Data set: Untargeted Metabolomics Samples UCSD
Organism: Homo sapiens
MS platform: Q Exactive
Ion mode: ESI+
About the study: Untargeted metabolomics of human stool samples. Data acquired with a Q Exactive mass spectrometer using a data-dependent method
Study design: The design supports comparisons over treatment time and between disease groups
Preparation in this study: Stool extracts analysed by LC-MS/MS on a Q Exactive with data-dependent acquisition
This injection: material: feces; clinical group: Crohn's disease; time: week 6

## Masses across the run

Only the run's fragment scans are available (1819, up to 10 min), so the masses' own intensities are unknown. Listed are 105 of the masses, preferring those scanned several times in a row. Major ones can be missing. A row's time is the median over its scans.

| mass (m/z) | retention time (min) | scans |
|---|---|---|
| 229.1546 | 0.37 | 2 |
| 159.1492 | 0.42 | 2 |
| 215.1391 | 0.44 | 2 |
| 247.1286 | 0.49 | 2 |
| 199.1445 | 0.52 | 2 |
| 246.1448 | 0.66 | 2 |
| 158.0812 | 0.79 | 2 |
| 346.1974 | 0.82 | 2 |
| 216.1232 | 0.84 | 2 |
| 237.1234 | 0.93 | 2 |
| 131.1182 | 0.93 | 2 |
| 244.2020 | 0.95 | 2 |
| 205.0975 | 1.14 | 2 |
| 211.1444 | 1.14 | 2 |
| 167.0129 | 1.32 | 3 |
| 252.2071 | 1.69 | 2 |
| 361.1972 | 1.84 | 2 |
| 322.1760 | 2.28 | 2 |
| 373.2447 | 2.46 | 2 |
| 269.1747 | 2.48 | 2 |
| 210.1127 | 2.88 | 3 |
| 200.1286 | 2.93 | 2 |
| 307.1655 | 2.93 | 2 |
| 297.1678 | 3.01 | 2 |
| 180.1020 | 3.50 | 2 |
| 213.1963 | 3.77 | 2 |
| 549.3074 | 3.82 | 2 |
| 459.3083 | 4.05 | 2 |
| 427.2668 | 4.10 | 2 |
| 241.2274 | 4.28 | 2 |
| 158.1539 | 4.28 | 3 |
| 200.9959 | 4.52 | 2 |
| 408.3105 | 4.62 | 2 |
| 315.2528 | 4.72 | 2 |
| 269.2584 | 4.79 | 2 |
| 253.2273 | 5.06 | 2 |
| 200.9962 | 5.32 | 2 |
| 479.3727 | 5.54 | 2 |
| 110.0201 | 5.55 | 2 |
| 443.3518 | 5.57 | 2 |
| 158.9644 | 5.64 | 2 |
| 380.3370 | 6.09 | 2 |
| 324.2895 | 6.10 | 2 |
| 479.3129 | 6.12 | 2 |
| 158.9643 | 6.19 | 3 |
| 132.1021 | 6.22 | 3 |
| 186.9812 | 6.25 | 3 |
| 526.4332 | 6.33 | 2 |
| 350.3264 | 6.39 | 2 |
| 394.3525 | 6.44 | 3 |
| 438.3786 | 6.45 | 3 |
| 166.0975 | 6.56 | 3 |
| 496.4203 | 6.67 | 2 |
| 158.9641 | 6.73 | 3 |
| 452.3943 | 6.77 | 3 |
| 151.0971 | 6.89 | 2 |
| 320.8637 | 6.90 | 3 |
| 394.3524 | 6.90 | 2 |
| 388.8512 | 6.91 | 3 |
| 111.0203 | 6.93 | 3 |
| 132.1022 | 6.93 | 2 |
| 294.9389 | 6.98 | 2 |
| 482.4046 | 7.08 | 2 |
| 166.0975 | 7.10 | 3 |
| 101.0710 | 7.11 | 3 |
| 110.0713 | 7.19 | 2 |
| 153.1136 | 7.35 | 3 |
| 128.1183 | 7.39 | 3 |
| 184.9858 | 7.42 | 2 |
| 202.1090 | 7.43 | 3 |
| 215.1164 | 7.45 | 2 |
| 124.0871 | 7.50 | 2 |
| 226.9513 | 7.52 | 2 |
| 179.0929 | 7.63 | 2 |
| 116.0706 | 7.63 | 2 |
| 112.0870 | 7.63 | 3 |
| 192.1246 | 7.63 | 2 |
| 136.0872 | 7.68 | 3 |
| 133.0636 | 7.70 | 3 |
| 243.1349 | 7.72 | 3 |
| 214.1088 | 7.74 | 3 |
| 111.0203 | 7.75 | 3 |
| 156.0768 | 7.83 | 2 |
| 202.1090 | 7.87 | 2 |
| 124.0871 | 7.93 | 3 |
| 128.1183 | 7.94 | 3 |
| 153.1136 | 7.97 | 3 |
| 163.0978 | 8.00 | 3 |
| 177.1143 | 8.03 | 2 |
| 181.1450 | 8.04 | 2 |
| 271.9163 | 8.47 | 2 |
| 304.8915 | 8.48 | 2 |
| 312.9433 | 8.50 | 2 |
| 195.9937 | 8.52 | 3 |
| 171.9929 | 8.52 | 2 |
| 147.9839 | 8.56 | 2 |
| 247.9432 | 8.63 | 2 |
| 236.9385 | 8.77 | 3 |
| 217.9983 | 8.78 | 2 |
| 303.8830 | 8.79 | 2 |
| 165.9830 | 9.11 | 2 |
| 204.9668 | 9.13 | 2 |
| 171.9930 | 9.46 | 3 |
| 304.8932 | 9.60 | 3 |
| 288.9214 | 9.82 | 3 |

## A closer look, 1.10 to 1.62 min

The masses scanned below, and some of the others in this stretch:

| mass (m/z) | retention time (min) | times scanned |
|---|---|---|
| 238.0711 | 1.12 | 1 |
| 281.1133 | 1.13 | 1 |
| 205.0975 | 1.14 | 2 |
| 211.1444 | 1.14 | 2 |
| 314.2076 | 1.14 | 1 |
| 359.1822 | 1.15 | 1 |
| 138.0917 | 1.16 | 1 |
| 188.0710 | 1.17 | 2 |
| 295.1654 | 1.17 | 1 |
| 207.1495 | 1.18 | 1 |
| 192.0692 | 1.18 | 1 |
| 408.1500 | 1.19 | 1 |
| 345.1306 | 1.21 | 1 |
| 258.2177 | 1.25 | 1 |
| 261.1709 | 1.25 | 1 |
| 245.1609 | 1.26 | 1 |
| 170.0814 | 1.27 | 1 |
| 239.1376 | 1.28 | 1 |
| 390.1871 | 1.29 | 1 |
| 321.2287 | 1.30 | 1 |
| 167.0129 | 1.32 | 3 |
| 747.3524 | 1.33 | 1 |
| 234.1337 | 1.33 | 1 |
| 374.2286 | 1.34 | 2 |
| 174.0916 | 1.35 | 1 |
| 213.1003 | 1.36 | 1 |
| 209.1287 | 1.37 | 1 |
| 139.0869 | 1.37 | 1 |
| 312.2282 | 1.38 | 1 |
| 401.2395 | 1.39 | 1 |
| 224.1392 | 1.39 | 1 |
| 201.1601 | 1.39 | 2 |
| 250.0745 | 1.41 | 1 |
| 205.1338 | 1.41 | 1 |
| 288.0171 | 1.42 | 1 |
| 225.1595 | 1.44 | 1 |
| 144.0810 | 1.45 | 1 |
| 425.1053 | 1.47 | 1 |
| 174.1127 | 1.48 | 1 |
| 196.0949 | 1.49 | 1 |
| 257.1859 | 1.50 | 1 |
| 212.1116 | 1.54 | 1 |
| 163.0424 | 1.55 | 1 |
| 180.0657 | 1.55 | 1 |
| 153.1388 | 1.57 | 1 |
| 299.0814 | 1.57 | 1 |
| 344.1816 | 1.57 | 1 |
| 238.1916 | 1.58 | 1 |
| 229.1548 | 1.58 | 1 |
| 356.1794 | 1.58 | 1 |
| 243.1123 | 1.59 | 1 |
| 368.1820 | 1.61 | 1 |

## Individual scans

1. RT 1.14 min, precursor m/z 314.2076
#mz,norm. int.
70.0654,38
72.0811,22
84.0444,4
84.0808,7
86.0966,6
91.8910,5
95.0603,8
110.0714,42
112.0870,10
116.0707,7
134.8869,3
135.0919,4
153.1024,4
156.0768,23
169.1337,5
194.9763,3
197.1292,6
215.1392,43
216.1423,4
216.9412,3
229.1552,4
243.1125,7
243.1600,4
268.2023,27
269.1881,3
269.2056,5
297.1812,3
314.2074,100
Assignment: Likely formula C15H27N3O4 ([M+H]+, ion C15H28N3O4+).
Peak assignments: 314.2074 = C15H28N3O4+ (precursor); 297.1812 = C15H25N2O4+ (loss of NH3); 268.2023 = C14H26N3O2+ (loss of CH2O2); 243.1600 = C13H23O4+ (loss of C2H5N3); 229.1552 = C11H21N2O3+ (loss of C4H7NO); 215.1392 = C10H19N2O3+ (loss of C5H9NO); 197.1292 = C10H17N2O2+; 169.1337 = C9H17N2O+; 156.0768 = C6H10N3O2+; 153.1024 = C8H13N2O+; 135.0919 = C8H11N2+; 116.0707 = C5H10NO2+; 112.0870 = C5H10N3+; 110.0714 = C5H8N3+; 95.0603 = C5H7N2+; 86.0966 = C5H12N+; 84.0808 = C5H10N+; 84.0444 = C4H6NO+; 72.0811 = C4H10N+; 70.0654 = C4H8N+

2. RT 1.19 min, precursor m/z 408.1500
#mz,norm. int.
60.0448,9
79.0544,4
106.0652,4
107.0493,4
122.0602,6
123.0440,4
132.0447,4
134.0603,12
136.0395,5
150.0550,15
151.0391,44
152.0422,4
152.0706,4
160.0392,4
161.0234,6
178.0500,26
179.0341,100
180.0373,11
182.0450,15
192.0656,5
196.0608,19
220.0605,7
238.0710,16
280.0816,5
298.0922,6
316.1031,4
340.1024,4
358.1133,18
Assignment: Ion formula C16H26NO11+; adduct and structure open.
Peak assignments: 358.1133 = C15H20NO9+; 340.1024 = C15H18NO8+; 298.0922 = C13H16NO7+; 280.0816 = C13H14NO6+; 220.0605 = C11H10NO4+; 196.0608 = C9H10NO4+; 192.0656 = C10H10NO3+; 182.0450 = C8H8NO4+; 179.0341 = C9H7O4+; 178.0500 = C9H8NO3+; 161.0234 = C9H5O3+; 151.0391 = C8H7O3+; 150.0550 = C8H8NO2+; 136.0395 = C7H6NO2+; 134.0603 = C8H8NO+; 132.0447 = C8H6NO+; 122.0602 = C7H8NO+; 107.0493 = C7H7O+; 60.0448 = C2H6NO+

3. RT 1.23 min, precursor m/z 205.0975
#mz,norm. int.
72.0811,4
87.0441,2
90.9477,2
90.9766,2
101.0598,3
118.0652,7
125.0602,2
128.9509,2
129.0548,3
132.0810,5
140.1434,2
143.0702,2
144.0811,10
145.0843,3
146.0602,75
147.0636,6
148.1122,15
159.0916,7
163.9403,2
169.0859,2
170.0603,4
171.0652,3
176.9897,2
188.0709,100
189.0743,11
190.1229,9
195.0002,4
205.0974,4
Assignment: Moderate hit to Tryptophan, c1ccc2[nH]cc(CC(N)C(=O)O)c2c1; C11H12N2O2 as [M+H]+. The formula is firmer than the structure. Could also be O=C(O)CNCc1c[nH]c2ccccc12.
Peak assignments: 205.0974 = C11H13N2O2+ (precursor); 188.0709 = C11H10NO2+ (loss of NH3); 170.0603 = C11H8NO+ (loss of H2O + NH3); 159.0916 = C10H11N2+ (loss of CH2O2); 146.0602 = C9H8NO+ (loss of C2H5NO); 144.0811 = C10H10N+ (loss of CH3NO2); 132.0810 = C9H10N+ (loss of C2H3NO2); 118.0652 = C8H8N+ (loss of C3H5NO2)

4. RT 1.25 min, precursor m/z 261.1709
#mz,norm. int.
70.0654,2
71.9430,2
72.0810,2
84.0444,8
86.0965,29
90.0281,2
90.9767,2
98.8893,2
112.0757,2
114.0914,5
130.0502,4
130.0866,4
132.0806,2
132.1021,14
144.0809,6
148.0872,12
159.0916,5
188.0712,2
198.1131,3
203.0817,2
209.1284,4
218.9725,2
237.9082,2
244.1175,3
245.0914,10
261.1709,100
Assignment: Best ion formula, uncertain: C14H21N4O+.
Peak assignments: 261.1709 = C14H21N4O+ (precursor); 159.0916 = C10H11N2+; 148.0872 = C8H10N3+; 144.0809 = C10H10N+; 132.0806 = C9H10N+; 114.0914 = C6H12NO+; 112.0757 = C6H10NO+; 86.0965 = C5H12N+; 84.0444 = C4H6NO+; 72.0810 = C4H10N+; 70.0654 = C4H8N+

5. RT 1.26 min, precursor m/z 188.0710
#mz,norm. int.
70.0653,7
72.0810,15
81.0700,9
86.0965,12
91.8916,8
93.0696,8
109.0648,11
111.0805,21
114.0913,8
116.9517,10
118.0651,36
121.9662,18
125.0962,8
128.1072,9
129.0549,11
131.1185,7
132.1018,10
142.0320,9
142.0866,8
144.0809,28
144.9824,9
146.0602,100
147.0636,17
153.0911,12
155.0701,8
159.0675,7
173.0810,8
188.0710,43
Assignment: Comes out with scan 3, and the two masses fit one molecule, C11H12N2O2, as [M+H]+ there and [M+H-NH3]+ here. That would make the ion C11H10NO2+.
Peak assignments: 188.0710 = C11H10NO2+ (precursor); 146.0602 = C9H8NO+ (loss of C2H2O); 144.0809 = C10H10N+ (loss of CO2); 118.0651 = C8H8N+ (loss of C3H2O2)

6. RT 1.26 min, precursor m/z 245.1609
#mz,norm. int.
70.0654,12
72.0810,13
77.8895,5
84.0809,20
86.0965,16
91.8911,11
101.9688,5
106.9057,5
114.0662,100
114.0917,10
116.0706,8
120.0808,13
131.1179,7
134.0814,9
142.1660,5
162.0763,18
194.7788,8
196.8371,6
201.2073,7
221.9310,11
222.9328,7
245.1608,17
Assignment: Best ion formula, uncertain: C10H21N4O3+.
Peak assignments: 245.1608 = C10H21N4O3+ (precursor); 134.0814 = C5H12NO3+; 131.1179 = C6H15N2O+; 120.0808 = C8H10N+; 114.0917 = C6H12NO+; 114.0662 = C4H8N3O+; 86.0965 = C5H12N+; 84.0809 = C5H10N+; 72.0810 = C4H10N+; 70.0654 = C4H8N+

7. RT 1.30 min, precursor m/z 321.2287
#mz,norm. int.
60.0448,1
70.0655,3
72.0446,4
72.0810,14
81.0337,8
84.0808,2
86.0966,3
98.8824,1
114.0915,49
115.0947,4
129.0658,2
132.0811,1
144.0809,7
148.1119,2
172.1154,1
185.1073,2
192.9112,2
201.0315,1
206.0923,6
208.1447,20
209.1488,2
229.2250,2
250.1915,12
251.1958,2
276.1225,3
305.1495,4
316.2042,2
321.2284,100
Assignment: Fragments with one fitting formula: 144.0809 C10H10N+, 114.0915 C6H12NO+, 86.0966 C5H12N+, 81.0337 C5H5O+, 72.0810 C4H10N+, 72.0446 C3H6NO+, 70.0655 C4H8N+. Formula candidates: C17H29N4O2+, score 0.24. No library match.

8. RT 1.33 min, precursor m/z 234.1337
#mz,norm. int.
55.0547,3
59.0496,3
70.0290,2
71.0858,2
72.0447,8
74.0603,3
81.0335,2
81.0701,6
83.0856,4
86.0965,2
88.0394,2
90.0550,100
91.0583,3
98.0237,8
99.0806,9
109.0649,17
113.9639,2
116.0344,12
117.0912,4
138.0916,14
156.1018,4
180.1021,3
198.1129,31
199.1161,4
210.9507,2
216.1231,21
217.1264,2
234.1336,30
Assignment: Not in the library, but it fragments like pantothenic acid (CC(C)(CO)C(O)C(=O)NCCC(=O)O) offset by +14.0157 = +CH2. Ion C10H20NO5+, neutral C10H19NO5. The scaffold is a hypothesis.
Peak assignments: 234.1336 = C10H20NO5+ (precursor); 216.1231 = C10H18NO4+ (loss of H2O); 198.1129 = C10H16NO3+ (loss of 2 H2O); 156.1018 = C8H14NO2+ (loss of C2H6O3); 138.0916 = C8H12NO+; 117.0912 = C6H13O2+; 116.0344 = C4H6NO3+; 109.0649 = C7H9O+; 99.0806 = C6H11O+; 98.0237 = C4H4NO2+; 90.0550 = C3H8NO2+; 88.0394 = C3H6NO2+; 86.0965 = C5H12N+; 83.0856 = C6H11+; 81.0701 = C6H9+; 74.0603 = C3H8NO+; 72.0447 = C3H6NO+; 71.0858 = C5H11+; 70.0290 = C3H4NO+; 59.0496 = C3H7O+; 55.0547 = C4H7+

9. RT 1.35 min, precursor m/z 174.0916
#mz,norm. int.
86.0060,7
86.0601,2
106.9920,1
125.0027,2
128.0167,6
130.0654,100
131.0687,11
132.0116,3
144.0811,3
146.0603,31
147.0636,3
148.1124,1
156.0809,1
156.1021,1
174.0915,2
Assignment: Likely formula C11H11NO ([M+H]+, ion C11H12NO+).
Candidates for C11H11NO [M+H]+, with the chance of each: 0.17 3-(1H-indol-3-yl)propanal, O=CCCc1c[nH]c2ccccc12; 0.83 none of these
Peak assignments: 174.0915 = C11H12NO+ (precursor); 146.0603 = C9H8NO+ (loss of C2H4); 130.0654 = C9H8N+ (loss of C2H4O)

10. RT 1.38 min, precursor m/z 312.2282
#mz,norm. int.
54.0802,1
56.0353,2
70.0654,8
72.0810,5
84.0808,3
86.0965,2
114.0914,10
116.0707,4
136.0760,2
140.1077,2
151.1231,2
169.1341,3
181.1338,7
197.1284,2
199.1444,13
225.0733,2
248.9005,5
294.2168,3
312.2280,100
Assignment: Ion formula C16H30N3O3+; adduct and structure open.
Candidates for C16H29N3O3 [M+H]+, with the chance of each: 0.13 CNC(C(=O)N1CCCC1C(=O)NC(C=O)C(C)C)C(C)C; 0.87 none of these
Peak assignments: 312.2280 = C16H30N3O3+ (precursor); 294.2168 = C16H28N3O2+ (loss of H2O); 199.1444 = C10H19N2O2+; 197.1284 = C10H17N2O2+; 181.1338 = C10H17N2O+; 169.1341 = C9H17N2O+; 151.1231 = C9H15N2+; 140.1077 = C8H14NO+; 136.0760 = C8H10NO+; 116.0707 = C5H10NO2+; 114.0914 = C6H12NO+; 86.0965 = C5H12N+; 84.0808 = C5H10N+; 72.0810 = C4H10N+; 70.0654 = C4H8N+

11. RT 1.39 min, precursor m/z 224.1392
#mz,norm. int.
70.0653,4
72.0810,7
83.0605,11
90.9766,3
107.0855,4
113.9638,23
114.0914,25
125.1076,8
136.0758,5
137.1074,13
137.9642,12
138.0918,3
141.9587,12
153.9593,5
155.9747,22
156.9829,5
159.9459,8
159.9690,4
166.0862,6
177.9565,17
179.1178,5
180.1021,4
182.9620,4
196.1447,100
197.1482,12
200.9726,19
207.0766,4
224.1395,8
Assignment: Best ion formula, uncertain: C11H18N3O2+.
Peak assignments: 224.1395 = C11H18N3O2+ (precursor); 196.1447 = C10H18N3O+ (loss of CO); 179.1178 = C10H15N2O+ (loss of CH3NO); 166.0862 = C9H12NO2+ (loss of C2H6N2); 137.1074 = C8H13N2+ (loss of C3H5NO2); 136.0758 = C8H10NO+ (loss of C3H8N2O); 125.1076 = C7H13N2+ (loss of C4H5NO2); 114.0914 = C6H12NO+; 83.0605 = C4H7N2+; 72.0810 = C4H10N+

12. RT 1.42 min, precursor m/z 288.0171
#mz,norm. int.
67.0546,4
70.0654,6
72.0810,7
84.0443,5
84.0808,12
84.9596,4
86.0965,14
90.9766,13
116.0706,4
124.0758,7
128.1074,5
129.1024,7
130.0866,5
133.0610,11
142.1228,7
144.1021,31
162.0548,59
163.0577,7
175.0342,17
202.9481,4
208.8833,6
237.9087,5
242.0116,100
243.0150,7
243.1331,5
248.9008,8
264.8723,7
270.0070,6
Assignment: Likely formula C10H9NO7S ([M+H]+, ion C10H10NO7S+).
Candidates for C10H9NO7S [M+H]+, with the chance of each: 0.11 O=C(O)CC1C(=O)Nc2ccc(OS(=O)(=O)O)cc21 (in silico); 0.89 none of these
Peak assignments: 270.0070 = C10H8NO6S+ (loss of H2O); 242.0116 = C9H8NO5S+ (loss of CH2O2); 162.0548 = C9H8NO2+; 124.0758 = C7H10NO+; 84.0443 = C4H6NO+

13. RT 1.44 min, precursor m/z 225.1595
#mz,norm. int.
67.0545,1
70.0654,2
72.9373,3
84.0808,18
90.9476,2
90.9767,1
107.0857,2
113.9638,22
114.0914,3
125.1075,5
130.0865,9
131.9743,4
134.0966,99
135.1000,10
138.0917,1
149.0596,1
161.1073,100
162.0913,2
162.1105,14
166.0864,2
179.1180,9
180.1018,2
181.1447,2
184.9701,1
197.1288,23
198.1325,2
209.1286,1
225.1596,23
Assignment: Best ion formula, uncertain: C12H21N2O2+.
Peak assignments: 225.1596 = C12H21N2O2+ (precursor); 197.1288 = C10H17N2O2+ (loss of C2H4); 179.1180 = C10H15N2O+ (loss of C2H6O); 161.1073 = C10H13N2+; 134.0966 = C9H12N+ (loss of C3H9NO2); 130.0865 = C6H12NO2+ (loss of C6H9N); 125.1075 = C7H13N2+; 84.0808 = C5H10N+

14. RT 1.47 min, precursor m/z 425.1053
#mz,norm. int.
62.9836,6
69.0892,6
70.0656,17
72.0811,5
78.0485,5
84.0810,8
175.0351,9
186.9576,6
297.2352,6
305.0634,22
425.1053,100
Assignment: Fragments with one fitting formula: 84.0810 C5H10N+, 72.0811 C4H10N+, 70.0656 C4H8N+. Often a marker: 84.0810 (lysine or pipecolate immonium), 70.0656 (proline immonium); isomers are possible. Formula: undetermined. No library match.

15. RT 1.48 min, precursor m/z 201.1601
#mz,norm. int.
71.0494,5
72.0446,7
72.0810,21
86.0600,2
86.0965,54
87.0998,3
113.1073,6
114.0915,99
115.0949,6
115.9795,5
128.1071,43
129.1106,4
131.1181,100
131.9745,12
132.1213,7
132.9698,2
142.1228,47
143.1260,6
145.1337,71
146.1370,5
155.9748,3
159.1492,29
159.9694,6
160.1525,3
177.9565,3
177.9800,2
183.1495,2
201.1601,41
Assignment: Likely formula C10H20N2O2 ([M+H]+, ion C10H21N2O2+).
Peak assignments: 201.1601 = C10H21N2O2+ (precursor); 159.1492 = C8H19N2O+ (loss of C2H2O); 145.1337 = C7H17N2O+ (loss of C3H4O); 142.1228 = C8H16NO+ (loss of C2H5NO); 131.1181 = C6H15N2O+ (loss of C4H6O); 128.1071 = C7H14NO+ (loss of C3H7NO); 114.0915 = C6H12NO+ (loss of C4H9NO); 113.1073 = C6H13N2+ (loss of C4H8O2); 86.0965 = C5H12N+; 72.0810 = C4H10N+; 72.0446 = C3H6NO+; 71.0494 = C4H7O+

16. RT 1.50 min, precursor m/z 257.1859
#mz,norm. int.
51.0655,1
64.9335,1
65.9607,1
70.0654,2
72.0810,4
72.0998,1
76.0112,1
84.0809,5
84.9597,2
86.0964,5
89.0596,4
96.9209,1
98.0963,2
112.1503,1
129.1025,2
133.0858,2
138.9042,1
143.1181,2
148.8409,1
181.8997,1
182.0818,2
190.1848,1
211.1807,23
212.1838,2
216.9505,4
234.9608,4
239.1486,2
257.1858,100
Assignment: Ion formula C13H25N2O3+; adduct and structure open.
Peak assignments: 257.1858 = C13H25N2O3+ (precursor); 211.1807 = C12H23N2O+ (loss of CH2O2); 143.1181 = C7H15N2O+; 129.1025 = C6H13N2O+; 98.0963 = C6H12N+; 86.0964 = C5H12N+; 84.0809 = C5H10N+; 72.0810 = C4H10N+; 70.0654 = C4H8N+

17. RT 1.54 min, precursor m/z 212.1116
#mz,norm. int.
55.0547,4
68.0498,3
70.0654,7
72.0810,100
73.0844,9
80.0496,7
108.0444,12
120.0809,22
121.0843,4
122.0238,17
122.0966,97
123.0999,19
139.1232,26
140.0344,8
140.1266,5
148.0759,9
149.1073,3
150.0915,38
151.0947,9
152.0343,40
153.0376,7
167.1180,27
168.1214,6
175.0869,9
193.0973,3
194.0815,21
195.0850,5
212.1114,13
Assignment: Likely formula C10H14N2O3 ([M+H]+, ion C10H15N2O3+). The selected precursor is its M+1 isotope peak.

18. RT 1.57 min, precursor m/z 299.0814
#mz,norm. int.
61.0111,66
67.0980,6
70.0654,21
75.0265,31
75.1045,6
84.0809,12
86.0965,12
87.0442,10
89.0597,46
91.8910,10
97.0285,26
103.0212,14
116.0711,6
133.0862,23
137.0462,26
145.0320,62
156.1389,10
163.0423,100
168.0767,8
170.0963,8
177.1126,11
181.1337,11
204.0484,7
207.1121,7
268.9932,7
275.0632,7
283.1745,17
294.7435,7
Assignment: [M+H]+ of C11H14N4O4S. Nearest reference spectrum 5'-Methylthioinosine, CSCC1OC(n2cnc3c(=O)nc[nH]c32)C(O)C1O; the fit is partial, so an isomer is as likely.
Peak assignments: 163.0423 = C6H11O3S+; 145.0320 = C6H9O2S+; 137.0462 = C5H5N4O+; 103.0212 = C4H7OS+; 97.0285 = C5H5O2+; 87.0442 = C4H7O2+; 75.0265 = C3H7S+; 61.0111 = C2H5S+

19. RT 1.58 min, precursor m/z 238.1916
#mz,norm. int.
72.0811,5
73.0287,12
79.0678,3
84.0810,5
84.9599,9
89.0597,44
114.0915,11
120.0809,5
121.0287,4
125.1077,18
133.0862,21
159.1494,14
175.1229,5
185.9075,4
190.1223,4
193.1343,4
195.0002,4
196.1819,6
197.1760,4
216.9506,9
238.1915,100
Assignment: Precursor loses C2H2O to 196.1819, C2H7N to 193.1343. Fragments with one fitting formula: 159.1494 C8H19N2O+, 125.1077 C7H13N2+, 120.0809 C8H10N+, 114.0915 C6H12NO+, 84.0810 C5H10N+, 72.0811 C4H10N+. Formula: undetermined. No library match.

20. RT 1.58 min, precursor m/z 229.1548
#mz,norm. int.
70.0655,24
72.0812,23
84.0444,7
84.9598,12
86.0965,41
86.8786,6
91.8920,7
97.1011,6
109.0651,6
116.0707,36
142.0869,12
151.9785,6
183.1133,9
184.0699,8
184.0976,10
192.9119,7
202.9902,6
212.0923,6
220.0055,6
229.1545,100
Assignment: Likely formula C11H20N2O3 ([M+H]+, ion C11H21N2O3+). Likely class: Carboxylic acids and derivatives.
Candidates for C11H20N2O3 [M+H]+, with the chance of each: 0.31 Leucylproline, CC(C)CC(N)C(=O)N1CCCC1C(=O)O; 0.04 H-Ile-Pro-OH, CCC(C)C(N)C(=O)N1CCCC1C(=O)O; 0.65 none of these
Peak assignments: 229.1545 = C11H21N2O3+ (precursor); 184.0976 = C9H14NO3+ (loss of C2H7N); 183.1133 = C9H15N2O2+ (loss of C2H6O); 142.0869 = C7H12NO2+ (loss of C4H9NO); 116.0707 = C5H10NO2+; 109.0651 = C7H9O+; 97.1011 = C7H13+; 86.0965 = C5H12N+; 84.0444 = C4H6NO+; 72.0812 = C4H10N+; 70.0655 = C4H8N+

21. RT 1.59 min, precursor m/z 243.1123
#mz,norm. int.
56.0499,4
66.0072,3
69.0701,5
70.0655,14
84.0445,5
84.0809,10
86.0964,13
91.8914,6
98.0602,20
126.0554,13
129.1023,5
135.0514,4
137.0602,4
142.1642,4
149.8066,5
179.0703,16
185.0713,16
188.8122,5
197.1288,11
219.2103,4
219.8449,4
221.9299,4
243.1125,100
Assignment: Fragments with one fitting formula: 137.0602 C8H9O2+, 129.1023 C6H13N2O+, 126.0554 C6H8NO2+, 98.0602 C5H8NO+, 86.0964 C5H12N+, 84.0809 C5H10N+, 84.0445 C4H6NO+, 70.0655 C4H8N+, 69.0701 C5H9+, 56.0499 C3H6N+. Often a marker: 86.0964 (leucine or isoleucine immonium), 84.0809 (lysine or pipecolate immonium), 84.0445 (glutamate or glutamine fragment); isomers are possible. Formula: undetermined. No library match.

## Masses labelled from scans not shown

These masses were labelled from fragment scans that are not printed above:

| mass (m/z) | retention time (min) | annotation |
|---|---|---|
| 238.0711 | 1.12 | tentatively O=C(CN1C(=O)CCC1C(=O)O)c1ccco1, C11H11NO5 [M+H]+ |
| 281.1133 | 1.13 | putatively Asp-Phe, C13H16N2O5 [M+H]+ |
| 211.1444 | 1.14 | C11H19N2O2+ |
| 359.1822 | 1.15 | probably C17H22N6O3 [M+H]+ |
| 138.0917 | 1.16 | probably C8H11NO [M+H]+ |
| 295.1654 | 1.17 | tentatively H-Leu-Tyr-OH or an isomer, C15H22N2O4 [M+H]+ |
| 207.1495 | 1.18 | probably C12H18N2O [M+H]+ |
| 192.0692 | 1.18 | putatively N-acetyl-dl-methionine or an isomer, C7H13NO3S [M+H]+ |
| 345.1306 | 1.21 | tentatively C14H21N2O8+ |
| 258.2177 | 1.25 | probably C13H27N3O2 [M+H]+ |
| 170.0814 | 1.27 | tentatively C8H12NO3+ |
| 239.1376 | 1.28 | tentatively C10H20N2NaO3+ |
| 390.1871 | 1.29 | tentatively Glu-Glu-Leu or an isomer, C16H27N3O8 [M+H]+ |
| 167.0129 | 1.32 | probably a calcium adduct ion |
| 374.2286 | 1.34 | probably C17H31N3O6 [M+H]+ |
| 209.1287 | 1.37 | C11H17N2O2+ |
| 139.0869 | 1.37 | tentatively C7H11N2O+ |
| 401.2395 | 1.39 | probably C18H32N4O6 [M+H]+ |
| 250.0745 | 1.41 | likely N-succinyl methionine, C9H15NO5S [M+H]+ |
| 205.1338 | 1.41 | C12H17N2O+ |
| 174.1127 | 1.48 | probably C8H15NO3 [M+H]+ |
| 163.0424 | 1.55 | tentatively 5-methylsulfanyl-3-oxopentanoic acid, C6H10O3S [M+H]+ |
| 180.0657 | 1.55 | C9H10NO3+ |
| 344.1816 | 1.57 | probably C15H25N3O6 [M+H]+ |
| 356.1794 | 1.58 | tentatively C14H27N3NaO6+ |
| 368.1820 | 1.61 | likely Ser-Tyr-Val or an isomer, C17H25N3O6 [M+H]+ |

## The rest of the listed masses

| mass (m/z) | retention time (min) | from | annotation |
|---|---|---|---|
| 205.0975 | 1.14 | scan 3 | tentatively Tryptophan or an isomer, C11H12N2O2 [M+H]+ |
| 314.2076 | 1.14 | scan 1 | probably C15H27N3O4 [M+H]+ |
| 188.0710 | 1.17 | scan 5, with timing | probably [M+H-NH3]+ of the molecule that gives 205.0975 (tentatively Tryptophan or an isomer) |
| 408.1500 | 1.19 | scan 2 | C16H26NO11+ |
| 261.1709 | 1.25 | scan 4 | tentatively C14H21N4O+ |
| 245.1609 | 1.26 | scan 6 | tentatively C10H21N4O3+ |
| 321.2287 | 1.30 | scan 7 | unassigned |
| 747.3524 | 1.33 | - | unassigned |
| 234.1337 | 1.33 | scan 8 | C10H20NO5+ |
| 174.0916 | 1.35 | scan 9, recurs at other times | probably C11H11NO [M+H]+ (perhaps background, or a peak's tail) |
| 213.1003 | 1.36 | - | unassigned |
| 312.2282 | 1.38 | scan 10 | C16H30N3O3+ |
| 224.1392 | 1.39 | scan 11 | tentatively C11H18N3O2+ |
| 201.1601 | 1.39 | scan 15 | probably C10H20N2O2 [M+H]+ |
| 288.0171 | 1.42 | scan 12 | probably C10H9NO7S [M+H]+ |
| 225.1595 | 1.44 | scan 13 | tentatively C12H21N2O2+ |
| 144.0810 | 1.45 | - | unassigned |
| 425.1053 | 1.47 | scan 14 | unassigned |
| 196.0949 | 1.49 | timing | probably [M+Na]+ of the molecule that gives 174.1127 (C8H15NO3) |
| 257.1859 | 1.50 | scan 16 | C13H25N2O3+ |
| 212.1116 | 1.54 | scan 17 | perhaps an isotope peak of C10H15N2O3+ |
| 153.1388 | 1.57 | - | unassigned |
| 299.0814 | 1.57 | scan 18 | tentatively 5'-Methylthioinosine or an isomer, C11H14N4O4S [M+H]+ |
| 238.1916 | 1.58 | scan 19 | unassigned |
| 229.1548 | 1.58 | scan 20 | probably C11H20N2O3 [M+H]+ |
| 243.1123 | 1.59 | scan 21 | unassigned |

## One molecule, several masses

- At 1.14 min, 2 masses probably come from one molecule, tentatively Tryptophan or an isomer (C11H12N2O2): 205.0975 [M+H]+ and 188.0710 [M+H-NH3]+.
- At 1.48 min, 2 masses probably come from one molecule, C8H15NO3: 174.1127 [M+H]+ and 196.0949 [M+Na]+.